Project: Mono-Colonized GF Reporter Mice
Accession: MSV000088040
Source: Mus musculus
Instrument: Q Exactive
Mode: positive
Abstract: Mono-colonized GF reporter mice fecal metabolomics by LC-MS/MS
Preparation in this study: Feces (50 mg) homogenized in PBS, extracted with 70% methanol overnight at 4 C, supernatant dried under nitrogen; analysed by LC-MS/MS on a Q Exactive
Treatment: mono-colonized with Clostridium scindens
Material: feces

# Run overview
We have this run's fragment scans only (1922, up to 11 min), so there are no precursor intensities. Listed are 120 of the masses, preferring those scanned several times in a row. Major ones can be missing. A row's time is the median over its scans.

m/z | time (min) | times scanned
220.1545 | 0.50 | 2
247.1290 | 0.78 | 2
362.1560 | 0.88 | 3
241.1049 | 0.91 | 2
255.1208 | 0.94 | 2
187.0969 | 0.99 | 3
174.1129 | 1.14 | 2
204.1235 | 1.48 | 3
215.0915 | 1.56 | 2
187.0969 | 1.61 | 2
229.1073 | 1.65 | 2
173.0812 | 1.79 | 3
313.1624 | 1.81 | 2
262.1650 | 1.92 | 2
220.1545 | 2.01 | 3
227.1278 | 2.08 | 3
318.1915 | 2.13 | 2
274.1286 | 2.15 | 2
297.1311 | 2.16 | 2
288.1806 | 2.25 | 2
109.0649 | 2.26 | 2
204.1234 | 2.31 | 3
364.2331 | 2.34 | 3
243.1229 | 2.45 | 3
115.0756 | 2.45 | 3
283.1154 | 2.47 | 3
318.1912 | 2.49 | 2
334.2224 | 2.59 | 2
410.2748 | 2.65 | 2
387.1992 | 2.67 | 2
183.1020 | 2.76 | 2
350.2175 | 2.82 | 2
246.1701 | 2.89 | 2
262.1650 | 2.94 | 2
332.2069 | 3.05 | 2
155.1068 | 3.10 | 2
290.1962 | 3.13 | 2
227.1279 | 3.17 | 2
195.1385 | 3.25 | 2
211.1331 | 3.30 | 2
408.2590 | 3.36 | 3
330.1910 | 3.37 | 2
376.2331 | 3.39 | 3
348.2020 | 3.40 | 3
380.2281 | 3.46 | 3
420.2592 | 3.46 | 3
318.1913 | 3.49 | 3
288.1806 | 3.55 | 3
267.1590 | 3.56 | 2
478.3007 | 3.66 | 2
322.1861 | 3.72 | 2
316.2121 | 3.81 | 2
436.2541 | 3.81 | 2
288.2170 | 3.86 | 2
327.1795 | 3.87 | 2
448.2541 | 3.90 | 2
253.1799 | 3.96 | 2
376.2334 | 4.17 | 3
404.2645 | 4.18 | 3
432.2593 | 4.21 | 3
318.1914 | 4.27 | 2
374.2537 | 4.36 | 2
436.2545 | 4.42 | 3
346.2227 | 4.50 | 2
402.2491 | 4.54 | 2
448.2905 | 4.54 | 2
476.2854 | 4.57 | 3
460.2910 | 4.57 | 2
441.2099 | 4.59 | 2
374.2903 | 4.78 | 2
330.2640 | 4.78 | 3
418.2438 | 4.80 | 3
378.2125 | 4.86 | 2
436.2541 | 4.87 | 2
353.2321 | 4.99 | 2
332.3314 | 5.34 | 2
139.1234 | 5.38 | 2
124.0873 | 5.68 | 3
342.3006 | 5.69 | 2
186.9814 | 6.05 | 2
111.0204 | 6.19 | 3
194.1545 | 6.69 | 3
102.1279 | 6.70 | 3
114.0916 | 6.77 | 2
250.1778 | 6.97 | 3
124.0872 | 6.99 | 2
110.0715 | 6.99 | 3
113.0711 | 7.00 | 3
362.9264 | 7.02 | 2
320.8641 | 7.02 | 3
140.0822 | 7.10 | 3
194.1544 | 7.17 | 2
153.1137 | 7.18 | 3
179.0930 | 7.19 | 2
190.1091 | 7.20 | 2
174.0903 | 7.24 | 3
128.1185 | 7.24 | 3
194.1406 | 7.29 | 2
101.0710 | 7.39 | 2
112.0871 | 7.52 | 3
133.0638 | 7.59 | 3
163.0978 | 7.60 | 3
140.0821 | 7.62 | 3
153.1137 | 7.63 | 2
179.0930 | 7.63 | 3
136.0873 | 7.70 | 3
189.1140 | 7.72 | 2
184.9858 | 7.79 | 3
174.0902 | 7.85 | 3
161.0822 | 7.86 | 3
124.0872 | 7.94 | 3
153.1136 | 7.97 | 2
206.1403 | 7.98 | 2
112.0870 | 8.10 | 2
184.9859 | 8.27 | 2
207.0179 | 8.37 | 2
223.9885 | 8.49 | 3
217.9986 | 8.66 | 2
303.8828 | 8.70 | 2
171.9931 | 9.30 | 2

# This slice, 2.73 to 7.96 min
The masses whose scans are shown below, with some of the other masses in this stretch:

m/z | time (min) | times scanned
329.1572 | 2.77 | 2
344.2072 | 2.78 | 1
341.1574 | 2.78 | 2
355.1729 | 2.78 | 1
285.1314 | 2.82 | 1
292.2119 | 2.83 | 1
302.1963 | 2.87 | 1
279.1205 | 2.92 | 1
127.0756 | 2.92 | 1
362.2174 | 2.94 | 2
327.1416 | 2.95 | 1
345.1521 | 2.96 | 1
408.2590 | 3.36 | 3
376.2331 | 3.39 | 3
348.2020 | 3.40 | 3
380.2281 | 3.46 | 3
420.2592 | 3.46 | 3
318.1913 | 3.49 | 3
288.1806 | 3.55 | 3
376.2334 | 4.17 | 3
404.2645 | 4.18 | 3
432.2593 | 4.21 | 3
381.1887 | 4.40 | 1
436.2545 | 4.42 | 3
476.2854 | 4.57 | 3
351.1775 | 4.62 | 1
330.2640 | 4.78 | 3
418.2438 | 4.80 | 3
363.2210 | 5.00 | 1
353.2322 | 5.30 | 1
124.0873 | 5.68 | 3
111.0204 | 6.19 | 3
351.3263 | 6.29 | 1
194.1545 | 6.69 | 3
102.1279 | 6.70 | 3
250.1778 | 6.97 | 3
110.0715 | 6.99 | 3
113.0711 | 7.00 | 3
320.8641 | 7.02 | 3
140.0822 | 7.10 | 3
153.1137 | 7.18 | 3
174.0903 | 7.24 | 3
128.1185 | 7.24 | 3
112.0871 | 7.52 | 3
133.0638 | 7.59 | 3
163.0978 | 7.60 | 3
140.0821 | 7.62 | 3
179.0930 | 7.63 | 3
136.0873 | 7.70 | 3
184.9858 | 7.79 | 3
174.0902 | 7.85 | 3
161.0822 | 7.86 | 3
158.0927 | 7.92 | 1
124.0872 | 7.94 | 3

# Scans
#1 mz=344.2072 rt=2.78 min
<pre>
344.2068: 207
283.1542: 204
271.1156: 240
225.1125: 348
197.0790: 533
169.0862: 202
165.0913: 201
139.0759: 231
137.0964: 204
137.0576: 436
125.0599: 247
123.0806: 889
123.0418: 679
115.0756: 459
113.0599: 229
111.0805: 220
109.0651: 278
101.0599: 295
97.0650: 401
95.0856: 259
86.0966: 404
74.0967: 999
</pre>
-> Tentative composition C17H30NO6+. This scan alone may not settle the call.
Peak assignments: 74.0967 C4H12N+; 86.0966 C5H12N+; 95.0856 C7H11+; 97.0650 C6H9O+; 101.0599 C5H9O2+; 109.0651 C7H9O+; 111.0805 C7H11O+; 113.0599 C6H9O2+; 115.0756 C6H11O2+; 125.0599 C7H9O2+; 137.0964 C9H13O+; 139.0759 C8H11O2+; 165.0913 C10H13O2+ loss of C7H17NO4; 169.0862 C9H13O3+ loss of C8H17NO3; 225.1125 C12H17O4+ loss of C5H13NO2; 283.1542 C15H23O5+ loss of C2H7NO; 344.2068 precursor

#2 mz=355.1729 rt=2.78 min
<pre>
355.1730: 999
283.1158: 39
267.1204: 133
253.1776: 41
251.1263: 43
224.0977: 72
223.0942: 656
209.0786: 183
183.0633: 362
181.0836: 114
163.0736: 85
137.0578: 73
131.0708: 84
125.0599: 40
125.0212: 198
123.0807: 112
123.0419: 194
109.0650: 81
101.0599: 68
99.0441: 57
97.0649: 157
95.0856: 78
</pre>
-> Ion C16H28NaO7+, likely [M+Na]+ of C16H28O7; structure open.
Peak assignments: 95.0856 C7H11+; 97.0649 C6H9O+; 99.0441 C5H7O2+; 101.0599 C5H9O2+; 109.0650 C7H9O+; 123.0419 C5H8NaO2+; 125.0212 C4H6NaO3+; 125.0599 C7H9O2+; 131.0708 C6H11O3+; 137.0578 C6H10NaO2+; 163.0736 C8H12NaO2+ loss of C8H16O5; 181.0836 C8H14NaO3+ loss of C8H14O4; 183.0633 C7H12NaO4+ loss of C9H16O3; 209.0786 C9H14NaO4+ loss of C7H14O3; 223.0942 C10H16NaO4+ loss of C6H12O3; 251.1263 C12H20NaO4+ loss of C4H8O3; 253.1776 C13H26NaO3+ loss of C3H2O4; 267.1204 C12H20NaO5+ loss of C4H8O2; 283.1158 C12H20NaO6+ loss of C4H8O; 355.1730 precursor

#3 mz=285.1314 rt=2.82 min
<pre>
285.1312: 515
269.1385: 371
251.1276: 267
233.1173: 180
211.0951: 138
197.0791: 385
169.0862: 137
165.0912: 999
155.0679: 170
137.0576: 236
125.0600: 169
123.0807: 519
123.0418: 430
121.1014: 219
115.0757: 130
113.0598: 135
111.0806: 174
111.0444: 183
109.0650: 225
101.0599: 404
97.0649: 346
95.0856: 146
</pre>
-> Tentative composition C12H22NaO6+. This scan alone may not settle the call.
Peak assignments: 95.0856 C7H11+ loss of C5H11NaO6; 97.0649 C6H9O+ loss of C6H13NaO5; 101.0599 C5H9O2+ loss of C7H13NaO4; 109.0650 C7H9O+; 111.0444 C6H7O2+; 111.0806 C7H11O+ loss of C5H11NaO5; 113.0598 C6H9O2+ loss of C6H13NaO4; 115.0757 C6H11O2+ loss of C6H11NaO4; 123.0418 C5H8NaO2+ loss of C7H14O4; 125.0600 C7H9O2+; 137.0576 C6H10NaO2+ loss of C6H12O4; 155.0679 C6H12NaO3+ loss of C6H10O3; 165.0912 C10H13O2+; 169.0862 C9H13O3+; 197.0791 C8H14NaO4+ loss of C4H8O2; 211.0951 C9H16NaO4+ loss of C3H6O2; 285.1312 precursor

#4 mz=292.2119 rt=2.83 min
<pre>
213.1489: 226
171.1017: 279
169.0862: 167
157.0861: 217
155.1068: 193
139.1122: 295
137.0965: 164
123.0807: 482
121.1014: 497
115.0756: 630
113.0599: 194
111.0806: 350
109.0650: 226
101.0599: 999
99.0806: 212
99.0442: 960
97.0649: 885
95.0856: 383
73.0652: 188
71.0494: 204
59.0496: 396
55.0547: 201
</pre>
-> Ion C14H30NO5+, likely [M+NH4]+ of C14H26O5; structure open.
Peak assignments: 55.0547 C4H7+; 59.0496 C3H7O+; 71.0494 C4H7O+; 73.0652 C4H9O+; 95.0856 C7H11+; 97.0649 C6H9O+; 99.0442 C5H7O2+; 99.0806 C6H11O+ loss of C8H19NO4; 101.0599 C5H9O2+ loss of C9H21NO3; 109.0650 C7H9O+; 111.0806 C7H11O+; 113.0599 C6H9O2+; 115.0756 C6H11O2+ loss of C8H19NO3; 137.0965 C9H13O+; 139.1122 C9H15O+; 155.1068 C9H15O2+; 157.0861 C8H13O3+; 213.1489 C12H21O3+

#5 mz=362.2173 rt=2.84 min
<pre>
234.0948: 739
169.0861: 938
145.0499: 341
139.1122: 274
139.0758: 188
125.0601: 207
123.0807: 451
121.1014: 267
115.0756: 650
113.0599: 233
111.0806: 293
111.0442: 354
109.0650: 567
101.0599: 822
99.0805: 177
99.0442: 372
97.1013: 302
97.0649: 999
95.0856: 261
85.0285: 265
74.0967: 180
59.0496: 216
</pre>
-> Ion C17H32NO7+, likely [M+NH4]+ of C17H28O7; structure open.
Peak assignments: 59.0496 C3H7O+; 85.0285 C4H5O2+; 95.0856 C7H11+; 97.0649 C6H9O+; 97.1013 C7H13+; 99.0442 C5H7O2+; 99.0805 C6H11O+; 101.0599 C5H9O2+; 109.0650 C7H9O+; 111.0442 C6H7O2+; 111.0806 C7H11O+; 113.0599 C6H9O2+; 115.0756 C6H11O2+; 125.0601 C7H9O2+; 139.0758 C8H11O2+; 139.1122 C9H15O+; 145.0499 C6H9O4+; 169.0861 C9H13O3+ loss of C8H19NO4

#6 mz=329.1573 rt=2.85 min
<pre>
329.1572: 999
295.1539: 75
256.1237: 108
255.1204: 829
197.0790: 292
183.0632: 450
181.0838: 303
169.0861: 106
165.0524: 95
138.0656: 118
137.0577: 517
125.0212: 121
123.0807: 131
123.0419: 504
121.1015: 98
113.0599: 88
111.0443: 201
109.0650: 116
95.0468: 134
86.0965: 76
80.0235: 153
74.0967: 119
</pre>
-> Ion C14H26NaO7+, likely [M+Na]+ of C14H26O7; structure open.
Peak assignments: 95.0468 C4H8NaO+; 109.0650 C7H9O+; 111.0443 C6H7O2+; 113.0599 C6H9O2+; 123.0419 C5H8NaO2+; 125.0212 C4H6NaO3+; 137.0577 C6H10NaO2+ loss of C8H16O5; 165.0524 C7H10NaO3+ loss of C7H16O4; 169.0861 C9H13O3+; 181.0838 C8H14NaO3+ loss of C6H12O4; 183.0632 C7H12NaO4+ loss of C7H14O3; 197.0790 C8H14NaO4+ loss of C6H12O3; 255.1204 C11H20NaO5+ loss of C3H6O2; 329.1572 precursor

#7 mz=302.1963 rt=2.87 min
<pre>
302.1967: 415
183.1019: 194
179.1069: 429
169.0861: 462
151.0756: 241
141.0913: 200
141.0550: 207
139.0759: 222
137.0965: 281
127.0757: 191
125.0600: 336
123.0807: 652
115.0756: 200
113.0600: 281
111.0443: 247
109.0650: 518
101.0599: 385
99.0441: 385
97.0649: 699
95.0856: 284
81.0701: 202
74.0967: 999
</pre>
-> The ion is C15H28NO5+. This scan alone may not settle the call.
Peak assignments: 81.0701 C6H9+; 95.0856 C7H11+; 97.0649 C6H9O+; 99.0441 C5H7O2+; 101.0599 C5H9O2+; 109.0650 C7H9O+ loss of C8H19NO4; 111.0443 C6H7O2+ loss of C9H21NO3; 113.0600 C6H9O2+ loss of C9H19NO3; 115.0756 C6H11O2+ loss of C9H17NO3; 125.0600 C7H9O2+ loss of C8H19NO3; 127.0757 C7H11O2+ loss of C8H17NO3; 137.0965 C9H13O+ loss of C6H15NO4; 139.0759 C8H11O2+ loss of C7H17NO3; 141.0550 C7H9O3+ loss of C8H19NO2; 141.0913 C8H13O2+ loss of C7H15NO3; 151.0756 C9H11O2+; 169.0861 C9H13O3+ loss of C6H15NO2; 183.1019 C10H15O3+ loss of C5H13NO2; 302.1967 precursor

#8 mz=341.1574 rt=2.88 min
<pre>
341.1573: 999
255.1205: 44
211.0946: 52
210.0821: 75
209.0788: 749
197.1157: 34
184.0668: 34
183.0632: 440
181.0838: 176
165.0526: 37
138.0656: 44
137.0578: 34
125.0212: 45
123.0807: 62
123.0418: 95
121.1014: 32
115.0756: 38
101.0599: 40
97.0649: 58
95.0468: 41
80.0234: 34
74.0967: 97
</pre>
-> Ion C15H26NaO7+, likely [M+Na]+ of C15H26O7; structure open.
Peak assignments: 95.0468 C4H8NaO+; 97.0649 C6H9O+; 101.0599 C5H9O2+; 115.0756 C6H11O2+; 123.0418 C5H8NaO2+; 125.0212 C4H6NaO3+; 137.0578 C6H10NaO2+; 165.0526 C7H10NaO3+ loss of C8H16O4; 181.0838 C8H14NaO3+ loss of C7H12O4; 183.0632 C7H12NaO4+ loss of C8H14O3; 197.1157 C9H18NaO3+ loss of C6H8O4; 209.0788 C9H14NaO4+ loss of C6H12O3; 211.0946 C9H16NaO4+ loss of C6H10O3; 255.1205 C11H20NaO5+ loss of C4H6O2; 341.1573 precursor

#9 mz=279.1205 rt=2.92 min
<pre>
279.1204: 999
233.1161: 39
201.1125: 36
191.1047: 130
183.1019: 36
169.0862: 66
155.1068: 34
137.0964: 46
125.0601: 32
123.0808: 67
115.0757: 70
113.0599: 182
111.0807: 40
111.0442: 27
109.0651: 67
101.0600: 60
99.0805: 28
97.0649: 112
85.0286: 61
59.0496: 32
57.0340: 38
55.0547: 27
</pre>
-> Tentative composition C13H20NaO5+.
Peak assignments: 55.0547 C4H7+; 57.0340 C3H5O+; 59.0496 C3H7O+; 85.0286 C4H5O2+ loss of C9H15NaO3; 97.0649 C6H9O+ loss of C7H11NaO4; 99.0805 C6H11O+ loss of C7H9NaO4; 101.0600 C5H9O2+ loss of C8H11NaO3; 109.0651 C7H9O+ loss of C6H11NaO4; 111.0442 C6H7O2+ loss of C7H13NaO3; 111.0807 C7H11O+ loss of C6H9NaO4; 113.0599 C6H9O2+ loss of C7H11NaO3; 115.0757 C6H11O2+ loss of C7H9NaO3; 125.0601 C7H9O2+ loss of C6H11NaO3; 137.0964 C9H13O+ loss of C4H7NaO4; 155.1068 C9H15O2+ loss of C4H5NaO3; 169.0862 C9H13O3+ loss of C4H7NaO2; 183.1019 C10H15O3+ loss of C3H5NaO2; 191.1047 C10H16NaO2+ loss of C3H4O3; 201.1125 C10H17O4+ loss of C3H3NaO; 233.1161 C12H18NaO3+ loss of CH2O2; 279.1204 precursor

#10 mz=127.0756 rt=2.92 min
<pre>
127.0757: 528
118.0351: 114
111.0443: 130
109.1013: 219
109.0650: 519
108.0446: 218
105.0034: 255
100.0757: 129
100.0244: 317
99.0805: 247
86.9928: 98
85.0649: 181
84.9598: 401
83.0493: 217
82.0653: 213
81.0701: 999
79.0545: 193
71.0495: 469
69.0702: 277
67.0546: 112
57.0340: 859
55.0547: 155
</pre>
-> Ion C7H11O2+, likely [M+H]+ of C7H10O2; structure open.
Peak assignments: 55.0547 C4H7+ loss of C3H4O2; 57.0340 C3H5O+ loss of C4H6O; 67.0546 C5H7+ loss of C2H4O2; 69.0702 C5H9+ loss of C2H2O2; 71.0495 C4H7O+ loss of C3H4O; 79.0545 C6H7+ loss of CH4O2; 81.0701 C6H9+ loss of CH2O2; 83.0493 C5H7O+ loss of C2H4O; 85.0649 C5H9O+ loss of C2H2O; 99.0805 C6H11O+ loss of CO; 109.0650 C7H9O+ loss of H2O; 111.0443 C6H7O2+ loss of CH4; 127.0757 precursor

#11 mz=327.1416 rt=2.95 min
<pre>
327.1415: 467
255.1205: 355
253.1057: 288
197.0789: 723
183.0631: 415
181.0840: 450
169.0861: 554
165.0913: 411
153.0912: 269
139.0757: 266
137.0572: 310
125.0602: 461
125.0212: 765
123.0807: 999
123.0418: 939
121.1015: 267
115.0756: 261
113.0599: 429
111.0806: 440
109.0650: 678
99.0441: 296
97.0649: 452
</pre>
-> Tentative composition C14H24NaO7+. The call may need more than this one scan.
Peak assignments: 97.0649 C6H9O+; 99.0441 C5H7O2+; 109.0650 C7H9O+; 111.0806 C7H11O+; 113.0599 C6H9O2+; 115.0756 C6H11O2+; 123.0418 C5H8NaO2+; 125.0212 C4H6NaO3+; 125.0602 C7H9O2+; 137.0572 C6H10NaO2+ loss of C8H14O5; 139.0757 C8H11O2+ loss of C6H13NaO5; 153.0912 C9H13O2+ loss of C5H11NaO5; 165.0913 C10H13O2+; 169.0861 C9H13O3+ loss of C5H11NaO4; 181.0840 C8H14NaO3+ loss of C6H10O4; 183.0631 C7H12NaO4+ loss of C7H12O3; 197.0789 C8H14NaO4+ loss of C6H10O3; 253.1057 C11H18NaO5+ loss of C3H6O2; 255.1205 C11H20NaO5+ loss of C3H4O2; 327.1415 precursor

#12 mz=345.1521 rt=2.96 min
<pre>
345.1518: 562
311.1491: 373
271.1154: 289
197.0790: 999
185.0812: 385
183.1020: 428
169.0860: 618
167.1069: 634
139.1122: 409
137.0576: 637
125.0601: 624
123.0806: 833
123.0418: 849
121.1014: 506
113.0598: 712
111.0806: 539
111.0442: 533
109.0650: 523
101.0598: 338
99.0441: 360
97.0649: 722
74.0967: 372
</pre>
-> Fragments with one fitting formula: 139.1122 C9H15O+, 125.0601 C7H9O2+, 113.0598 C6H9O2+, 111.0806 C7H11O+, 111.0442 C6H7O2+, 109.0650 C7H9O+, 101.0598 C5H9O2+, 99.0441 C5H7O2+, 97.0649 C6H9O+, 74.0967 C4H12N+.

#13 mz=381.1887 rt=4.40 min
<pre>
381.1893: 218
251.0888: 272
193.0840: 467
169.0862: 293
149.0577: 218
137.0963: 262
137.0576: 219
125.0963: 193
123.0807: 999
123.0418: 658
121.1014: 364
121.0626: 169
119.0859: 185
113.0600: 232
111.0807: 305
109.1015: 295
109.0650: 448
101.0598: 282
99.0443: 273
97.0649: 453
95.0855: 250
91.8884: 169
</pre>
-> Tentative composition C18H30NaO7+.
Peak assignments: 95.0855 C7H11+; 97.0649 C6H9O+; 99.0443 C5H7O2+; 101.0598 C5H9O2+; 109.0650 C7H9O+; 109.1015 C8H13+; 111.0807 C7H11O+; 113.0600 C6H9O2+; 119.0859 C9H11+; 121.0626 C6H10NaO+; 123.0418 C5H8NaO2+; 125.0963 C8H13O+; 137.0576 C6H10NaO2+; 137.0963 C9H13O+; 149.0577 C7H10NaO2+; 169.0862 C9H13O3+; 193.0840 C9H14NaO3+ loss of C9H16O4; 251.0888 C11H16NaO5+ loss of C7H14O2; 381.1893 precursor

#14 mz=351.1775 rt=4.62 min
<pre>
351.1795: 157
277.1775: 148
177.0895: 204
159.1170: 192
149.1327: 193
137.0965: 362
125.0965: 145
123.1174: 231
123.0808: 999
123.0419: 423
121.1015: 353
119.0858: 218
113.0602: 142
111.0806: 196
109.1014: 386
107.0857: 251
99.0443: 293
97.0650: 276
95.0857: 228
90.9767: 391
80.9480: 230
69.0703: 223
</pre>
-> Ion C17H28NaO6+, likely [M+Na]+ of C17H28O6; structure open.
Peak assignments: 69.0703 C5H9+; 95.0857 C7H11+; 97.0650 C6H9O+; 99.0443 C5H7O2+; 107.0857 C8H11+; 109.1014 C8H13+; 111.0806 C7H11O+; 113.0602 C6H9O2+; 119.0858 C9H11+; 123.0419 C5H8NaO2+; 123.1174 C9H15+; 125.0965 C8H13O+; 137.0965 C9H13O+; 149.1327 C11H17+; 159.1170 C12H15+; 177.0895 C9H14NaO2+ loss of C8H14O4; 277.1775 C15H26NaO3+ loss of C2H2O3; 351.1795 precursor

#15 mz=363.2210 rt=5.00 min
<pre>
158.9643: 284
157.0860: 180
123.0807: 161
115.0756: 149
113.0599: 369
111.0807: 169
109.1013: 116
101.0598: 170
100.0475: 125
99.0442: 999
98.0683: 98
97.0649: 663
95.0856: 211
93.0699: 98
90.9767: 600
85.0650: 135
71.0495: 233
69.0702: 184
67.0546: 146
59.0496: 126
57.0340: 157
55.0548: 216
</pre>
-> Ion C17H32NO7+, likely [M+NH4]+ of C17H28O7; structure open. The selected precursor is its M+1 isotope peak.

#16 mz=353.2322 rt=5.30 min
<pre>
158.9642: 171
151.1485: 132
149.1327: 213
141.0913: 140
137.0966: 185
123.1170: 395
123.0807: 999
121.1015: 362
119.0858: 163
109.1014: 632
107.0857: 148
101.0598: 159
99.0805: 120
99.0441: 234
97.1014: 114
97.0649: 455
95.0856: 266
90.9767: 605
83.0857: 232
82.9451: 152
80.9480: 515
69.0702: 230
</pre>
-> Ion C20H33O5+, likely [M+H]+ of C20H32O5; structure open. This scan alone may not settle the call.
Peak assignments: 69.0702 C5H9+; 83.0857 C6H11+; 95.0856 C7H11+; 97.0649 C6H9O+; 97.1014 C7H13+; 99.0441 C5H7O2+; 99.0805 C6H11O+; 101.0598 C5H9O2+; 107.0857 C8H11+; 109.1014 C8H13+; 119.0858 C9H11+; 123.1170 C9H15+; 137.0966 C9H13O+; 141.0913 C8H13O2+; 149.1327 C11H17+; 151.1485 C11H19+

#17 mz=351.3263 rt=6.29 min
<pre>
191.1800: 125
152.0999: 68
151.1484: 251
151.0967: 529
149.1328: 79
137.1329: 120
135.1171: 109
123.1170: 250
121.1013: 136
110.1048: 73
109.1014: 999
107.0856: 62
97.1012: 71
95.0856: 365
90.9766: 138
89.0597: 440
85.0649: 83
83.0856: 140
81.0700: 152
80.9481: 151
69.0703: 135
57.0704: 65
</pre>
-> Ion C23H43O2+, likely [M+H]+ of C23H42O2; structure open.
Peak assignments: 57.0704 C4H9+; 69.0703 C5H9+; 81.0700 C6H9+; 83.0856 C6H11+; 85.0649 C5H9O+; 95.0856 C7H11+; 97.1012 C7H13+; 107.0856 C8H11+; 109.1014 C8H13+; 123.1170 C9H15+; 135.1171 C10H15+; 137.1329 C10H17+; 149.1328 C11H17+; 151.1484 C11H19+; 191.1800 C14H23+ loss of C9H20O2

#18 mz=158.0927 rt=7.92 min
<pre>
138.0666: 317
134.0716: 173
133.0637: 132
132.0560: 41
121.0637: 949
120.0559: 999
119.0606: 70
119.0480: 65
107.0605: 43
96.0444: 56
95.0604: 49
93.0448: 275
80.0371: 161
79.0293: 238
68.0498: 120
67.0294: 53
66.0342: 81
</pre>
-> Ranked ion formulas (unconfirmed): C6H12N3O2+ 0.35. Fragments with one fitting formula: 68.0498 C4H6N+, 67.0294 C3H3N2+, 66.0342 C4H4N+.

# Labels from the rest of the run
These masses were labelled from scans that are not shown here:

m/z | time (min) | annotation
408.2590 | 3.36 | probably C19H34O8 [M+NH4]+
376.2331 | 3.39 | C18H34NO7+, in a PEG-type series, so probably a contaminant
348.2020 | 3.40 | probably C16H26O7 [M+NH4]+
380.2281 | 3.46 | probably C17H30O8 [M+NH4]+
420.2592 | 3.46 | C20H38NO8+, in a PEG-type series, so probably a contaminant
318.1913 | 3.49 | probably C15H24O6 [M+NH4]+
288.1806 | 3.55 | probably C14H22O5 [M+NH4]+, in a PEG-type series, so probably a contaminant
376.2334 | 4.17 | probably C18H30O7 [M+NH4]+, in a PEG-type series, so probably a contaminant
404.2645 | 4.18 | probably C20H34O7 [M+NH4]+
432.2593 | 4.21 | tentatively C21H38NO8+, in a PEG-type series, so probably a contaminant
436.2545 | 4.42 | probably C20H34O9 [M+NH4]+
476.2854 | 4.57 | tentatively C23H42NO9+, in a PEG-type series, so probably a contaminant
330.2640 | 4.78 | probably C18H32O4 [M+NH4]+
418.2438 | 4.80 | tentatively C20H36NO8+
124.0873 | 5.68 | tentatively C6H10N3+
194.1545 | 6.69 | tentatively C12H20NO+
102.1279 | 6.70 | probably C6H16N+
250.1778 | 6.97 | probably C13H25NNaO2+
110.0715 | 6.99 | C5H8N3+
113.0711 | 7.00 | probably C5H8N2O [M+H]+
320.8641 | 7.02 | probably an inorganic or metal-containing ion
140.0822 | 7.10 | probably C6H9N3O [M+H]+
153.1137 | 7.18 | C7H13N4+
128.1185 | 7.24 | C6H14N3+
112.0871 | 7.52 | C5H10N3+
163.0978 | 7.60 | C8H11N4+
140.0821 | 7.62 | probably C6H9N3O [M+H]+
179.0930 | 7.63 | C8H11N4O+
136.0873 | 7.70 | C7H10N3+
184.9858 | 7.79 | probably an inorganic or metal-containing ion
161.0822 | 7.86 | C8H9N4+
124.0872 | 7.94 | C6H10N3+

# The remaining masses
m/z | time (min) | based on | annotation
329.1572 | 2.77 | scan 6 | probably C14H26O7 [M+Na]+
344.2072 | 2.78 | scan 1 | tentatively C17H30NO6+
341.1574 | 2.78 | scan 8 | probably C15H26O7 [M+Na]+
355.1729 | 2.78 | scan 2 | probably C16H28O7 [M+Na]+
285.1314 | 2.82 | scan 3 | tentatively C12H22NaO6+
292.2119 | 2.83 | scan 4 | probably C14H26O5 [M+NH4]+
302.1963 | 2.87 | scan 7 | probably C15H28NO5+
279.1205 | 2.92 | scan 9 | tentatively C13H20NaO5+
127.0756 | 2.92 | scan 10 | probably C7H10O2 [M+H]+
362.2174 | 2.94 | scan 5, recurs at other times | probably C17H28O7 [M+NH4]+ (perhaps background, or a peak's tail)
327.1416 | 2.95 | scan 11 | tentatively C14H24NaO7+
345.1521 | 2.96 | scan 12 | not assigned
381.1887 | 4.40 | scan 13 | tentatively C18H30NaO7+
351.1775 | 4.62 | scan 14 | probably C17H28O6 [M+Na]+
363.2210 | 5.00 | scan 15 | perhaps an isotope peak of C17H32NO7+
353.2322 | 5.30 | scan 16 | probably C20H32O5 [M+H]+
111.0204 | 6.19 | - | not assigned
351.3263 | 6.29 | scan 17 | probably C23H42O2 [M+H]+
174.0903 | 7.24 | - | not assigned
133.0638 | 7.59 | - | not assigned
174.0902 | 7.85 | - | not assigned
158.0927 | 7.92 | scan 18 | not assigned